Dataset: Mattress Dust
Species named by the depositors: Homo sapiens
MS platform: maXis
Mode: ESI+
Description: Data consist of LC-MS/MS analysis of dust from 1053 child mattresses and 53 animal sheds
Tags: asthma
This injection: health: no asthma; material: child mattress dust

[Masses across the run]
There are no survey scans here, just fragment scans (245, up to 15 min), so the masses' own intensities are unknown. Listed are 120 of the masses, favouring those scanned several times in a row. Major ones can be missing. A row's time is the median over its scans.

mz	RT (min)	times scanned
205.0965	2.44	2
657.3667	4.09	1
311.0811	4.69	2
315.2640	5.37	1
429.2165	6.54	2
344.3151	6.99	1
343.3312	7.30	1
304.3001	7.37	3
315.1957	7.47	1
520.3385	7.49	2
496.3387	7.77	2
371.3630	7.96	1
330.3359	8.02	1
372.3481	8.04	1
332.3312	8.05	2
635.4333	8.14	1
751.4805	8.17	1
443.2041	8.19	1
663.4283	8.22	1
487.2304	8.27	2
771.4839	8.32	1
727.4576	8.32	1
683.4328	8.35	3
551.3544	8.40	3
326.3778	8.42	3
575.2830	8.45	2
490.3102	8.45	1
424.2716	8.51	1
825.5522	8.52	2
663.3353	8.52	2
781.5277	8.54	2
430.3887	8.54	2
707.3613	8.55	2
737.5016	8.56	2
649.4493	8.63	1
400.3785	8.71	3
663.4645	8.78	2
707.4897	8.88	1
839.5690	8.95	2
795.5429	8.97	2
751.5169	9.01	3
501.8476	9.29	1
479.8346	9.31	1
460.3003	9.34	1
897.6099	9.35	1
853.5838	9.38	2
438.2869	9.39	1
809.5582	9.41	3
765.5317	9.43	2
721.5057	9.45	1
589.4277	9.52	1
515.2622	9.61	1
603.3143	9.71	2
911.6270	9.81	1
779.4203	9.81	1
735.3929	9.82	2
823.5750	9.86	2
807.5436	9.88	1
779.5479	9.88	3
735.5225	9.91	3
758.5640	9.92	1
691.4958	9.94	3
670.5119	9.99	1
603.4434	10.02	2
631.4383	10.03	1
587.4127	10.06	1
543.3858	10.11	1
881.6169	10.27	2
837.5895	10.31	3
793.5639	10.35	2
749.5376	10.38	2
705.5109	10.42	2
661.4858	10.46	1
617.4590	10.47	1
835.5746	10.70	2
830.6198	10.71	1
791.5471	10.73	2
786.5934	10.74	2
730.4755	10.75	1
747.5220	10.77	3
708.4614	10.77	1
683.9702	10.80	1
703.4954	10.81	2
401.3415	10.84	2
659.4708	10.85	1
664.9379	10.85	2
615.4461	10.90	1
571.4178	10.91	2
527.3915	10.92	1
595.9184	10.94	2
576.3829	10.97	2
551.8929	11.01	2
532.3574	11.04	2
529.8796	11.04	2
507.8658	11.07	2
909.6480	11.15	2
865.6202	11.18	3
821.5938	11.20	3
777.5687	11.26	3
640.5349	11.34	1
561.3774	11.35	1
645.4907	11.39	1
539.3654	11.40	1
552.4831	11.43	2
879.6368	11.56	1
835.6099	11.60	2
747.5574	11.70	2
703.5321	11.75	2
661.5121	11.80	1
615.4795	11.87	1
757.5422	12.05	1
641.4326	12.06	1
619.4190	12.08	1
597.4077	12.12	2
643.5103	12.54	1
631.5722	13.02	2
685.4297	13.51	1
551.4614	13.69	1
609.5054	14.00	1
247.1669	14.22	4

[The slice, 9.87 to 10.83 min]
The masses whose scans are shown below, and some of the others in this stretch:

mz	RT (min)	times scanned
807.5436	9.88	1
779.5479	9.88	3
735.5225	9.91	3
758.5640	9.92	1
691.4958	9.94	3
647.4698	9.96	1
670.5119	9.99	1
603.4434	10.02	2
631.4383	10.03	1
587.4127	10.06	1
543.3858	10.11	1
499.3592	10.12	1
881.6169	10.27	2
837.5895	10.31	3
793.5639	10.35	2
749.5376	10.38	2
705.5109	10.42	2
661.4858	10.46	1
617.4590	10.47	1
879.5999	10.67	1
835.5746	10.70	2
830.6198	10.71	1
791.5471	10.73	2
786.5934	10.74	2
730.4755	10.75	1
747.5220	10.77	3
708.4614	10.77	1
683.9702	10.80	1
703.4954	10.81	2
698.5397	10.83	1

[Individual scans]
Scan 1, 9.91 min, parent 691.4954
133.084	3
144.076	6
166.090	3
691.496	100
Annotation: Best ion formula, uncertain: C35H72NaO11+. A better scan would help confirm this.

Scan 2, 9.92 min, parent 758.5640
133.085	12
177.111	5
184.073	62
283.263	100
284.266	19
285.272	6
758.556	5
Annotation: Candidate ion formulas, none certain: C42H81NO8P+, score 0.15. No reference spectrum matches.

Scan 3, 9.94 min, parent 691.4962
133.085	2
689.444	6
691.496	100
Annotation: Best ion formula, uncertain: C35H72NaO11+. A better scan would help confirm this.

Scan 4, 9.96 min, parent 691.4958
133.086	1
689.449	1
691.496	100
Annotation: Best ion formula, uncertain: C35H72NaO11+. This ion alone may not settle the call.

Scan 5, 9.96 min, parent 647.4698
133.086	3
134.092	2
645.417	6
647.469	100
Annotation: Best ion formula, uncertain: C33H68NaO10+. A better scan would help confirm this.

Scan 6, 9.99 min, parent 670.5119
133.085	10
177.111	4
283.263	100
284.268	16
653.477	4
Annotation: Likely CCCCCCCCCCCCCCCC(=O)OCCOCCOCCOCCOCCOCCOCCOCCOCCO or a close isomer (C34H68O11, [M+NH4]+). (p = 0.71). Likely class: Fatty Acyls.
Peak formulas, by exact mass: m/z 133.085 C6H13O3+ | m/z 177.111 C8H17O4+ | m/z 283.263 C18H35O2+

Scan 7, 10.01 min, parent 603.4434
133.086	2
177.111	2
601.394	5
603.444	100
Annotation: Best ion formula, uncertain: C31H64NaO9+. A better scan would help confirm this.

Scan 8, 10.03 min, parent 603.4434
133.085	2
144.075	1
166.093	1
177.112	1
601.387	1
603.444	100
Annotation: Ion C31H64NaO9+, likely [M+Na]+ of C31H64O9; structure open. A better scan would help confirm this. (p = 0.77).
Possible structures for C31H64O9 [M+Na]+ (probability): CCCCCCCCCCCCCOCCOCCOCCOCCOCCOCCOCCOCCOCC, p=12% | CCCCCCCCCCCCCCCOCCOCCOCCOCCOCCOCCOCCOCCO, p=4% | CCCCCCCCCCCCOCC(C)OCC(C)OCC(C)OCCOCCOCCOCCOCCO, p=3% | other, p=81%

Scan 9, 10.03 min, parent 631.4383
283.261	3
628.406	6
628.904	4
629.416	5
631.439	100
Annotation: Ion formula C32H64NaO10+; adduct and structure open. This ion alone may not settle the call.

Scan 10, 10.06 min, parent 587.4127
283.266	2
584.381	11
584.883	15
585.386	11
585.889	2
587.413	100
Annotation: Ion formula C30H60NaO9+; adduct and structure open. This ion alone may not settle the call.

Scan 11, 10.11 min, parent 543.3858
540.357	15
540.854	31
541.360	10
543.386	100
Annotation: Ion formula C28H56NaO8+; adduct and structure open. This ion alone may not settle the call.

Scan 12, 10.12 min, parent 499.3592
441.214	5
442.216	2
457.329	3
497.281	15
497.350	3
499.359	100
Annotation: Best ion formula, uncertain: C26H52NaO7+. A better scan would help confirm this.

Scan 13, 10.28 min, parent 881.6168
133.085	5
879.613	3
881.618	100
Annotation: [M+Na]+ of C44H90O15; a weak lead is CCCCCCCCCCCCCCCCOCCOCCOCCOCCOCCOCCOCCOCCOCCOCCOCCOCCOCCOCCO or something close to it. This ion alone may not settle the call. (p = 0.51).
Peak formulas, by exact mass: m/z 133.085 C6H13O3+

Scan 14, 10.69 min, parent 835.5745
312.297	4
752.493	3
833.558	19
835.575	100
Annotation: Best ion formula, uncertain: C42H84NaO14+. A better scan would help confirm this.

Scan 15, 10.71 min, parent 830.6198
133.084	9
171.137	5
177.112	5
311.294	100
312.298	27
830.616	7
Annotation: Likely CCCCCCCCCCCCCCCCCC(=O)OCCOCCOCCOCCOCCOCCOCCOCCOCCOCCOCCOCCO or a close isomer (C42H84O14, [M+NH4]+). (p = 0.71). Likely class: Fatty Acyls.
Peak formulas, by exact mass: m/z 133.084 C6H13O3+ | m/z 171.137 C10H19O2+ | m/z 177.112 C8H17O4+ | m/z 311.294 C20H39O2+ | m/z 830.616 precursor

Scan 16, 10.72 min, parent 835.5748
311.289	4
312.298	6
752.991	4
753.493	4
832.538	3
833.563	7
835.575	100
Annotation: Elutes with scan 15, and the two masses fit one molecule, C42H84O14, as [M+NH4]+ there and [M+Na]+ here. So this ion is probably C42H84NaO14+.

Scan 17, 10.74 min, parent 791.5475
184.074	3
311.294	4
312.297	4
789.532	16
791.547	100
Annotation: Ion formula C40H80NaO13+; adduct and structure open. This ion alone may not settle the call.

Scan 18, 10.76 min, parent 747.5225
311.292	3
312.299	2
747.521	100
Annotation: Ion C38H76NaO12+, likely [M+Na]+ of C38H76O12; structure open. (p = 0.72).
Possible structures for C38H76O12 [M+Na]+ (probability): CCCCCCCCCCCCCCCCCC(=O)OCCOCCOCCOCCOCCOCCOCCOCCOCCOCCO, p=41% | other, p=59%
Peak formulas, by exact mass: m/z 311.292 C20H39O2+ | m/z 747.521 precursor

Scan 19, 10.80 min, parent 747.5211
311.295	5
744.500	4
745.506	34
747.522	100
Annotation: Best ion formula, uncertain: C38H76NaO12+. A better scan would help confirm this.

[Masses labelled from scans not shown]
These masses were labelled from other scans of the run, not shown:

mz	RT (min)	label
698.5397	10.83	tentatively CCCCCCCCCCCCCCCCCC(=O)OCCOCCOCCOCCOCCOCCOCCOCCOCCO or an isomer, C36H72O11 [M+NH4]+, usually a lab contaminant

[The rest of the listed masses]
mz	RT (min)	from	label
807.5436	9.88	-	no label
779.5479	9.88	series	probably a PEG-type polymer or detergent, one of a series 44.026 Da apart in neutral mass
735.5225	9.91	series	probably a PEG-type polymer or detergent, one of a series 44.026 Da apart in neutral mass
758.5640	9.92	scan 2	no label
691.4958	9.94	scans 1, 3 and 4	tentatively C35H72NaO11+, in a PEG-type series, so probably a contaminant
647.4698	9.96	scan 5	tentatively C33H68NaO10+, in a PEG-type series, so probably a contaminant
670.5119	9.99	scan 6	likely CCCCCCCCCCCCCCCC(=O)OCCOCCOCCOCCOCCOCCOCCOCCOCCO or an isomer, C34H68O11 [M+NH4]+, usually a lab contaminant
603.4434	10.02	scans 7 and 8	probably C31H64O9 [M+Na]+, in a PEG-type series, so probably a contaminant
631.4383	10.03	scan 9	probably C32H64NaO10+
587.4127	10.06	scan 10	probably C30H60NaO9+
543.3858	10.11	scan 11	probably C28H56NaO8+
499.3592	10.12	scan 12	tentatively C26H52NaO7+
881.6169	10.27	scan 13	tentatively CCCCCCCCCCCCCCCCOCCOCCOCCOCCOCCOCCOCCOCCOCCOCCOCCOCCOCCOCCO or an isomer, C44H90O15 [M+Na]+, usually a lab contaminant
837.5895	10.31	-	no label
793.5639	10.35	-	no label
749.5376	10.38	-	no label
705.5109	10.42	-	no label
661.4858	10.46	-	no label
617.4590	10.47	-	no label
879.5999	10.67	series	probably a PEG-type polymer or detergent, one of a series 44.026 Da apart in neutral mass
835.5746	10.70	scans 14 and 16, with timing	probably [M+Na]+ of the molecule that gives 830.6198 (C42H84O14), usually a lab contaminant
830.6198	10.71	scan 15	likely CCCCCCCCCCCCCCCCCC(=O)OCCOCCOCCOCCOCCOCCOCCOCCOCCOCCOCCOCCO or an isomer, C42H84O14 [M+NH4]+, usually a lab contaminant
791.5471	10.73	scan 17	probably C40H80NaO13+, in a PEG-type series, so probably a contaminant
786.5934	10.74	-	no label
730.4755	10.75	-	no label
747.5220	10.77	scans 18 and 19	probably C38H76O12 [M+Na]+, in a PEG-type series, so probably a contaminant
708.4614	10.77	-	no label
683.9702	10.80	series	probably a PEG-type polymer or detergent, one of a series 44.026 Da apart in neutral mass
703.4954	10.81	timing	probably [M+Na]+ of the molecule that gives 698.5397 (C36H72O11), usually a lab contaminant

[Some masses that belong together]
- At 10.71 min, 2 masses probably come from one molecule, likely CCCCCCCCCCCCCCCCCC(=O)OCCOCCOCCOCCOCCOCCOCCOCCOCCOCCOCCOCCO or an isomer (C42H84O14), usually a lab contaminant: 830.6198 [M+NH4]+ and 835.5746 [M+Na]+.
- At 10.83 min, 2 masses probably come from one molecule, tentatively CCCCCCCCCCCCCCCCCC(=O)OCCOCCOCCOCCOCCOCCOCCOCCOCCO or an isomer (C36H72O11), usually a lab contaminant: 698.5397 [M+NH4]+ and 703.4954 [M+Na]+.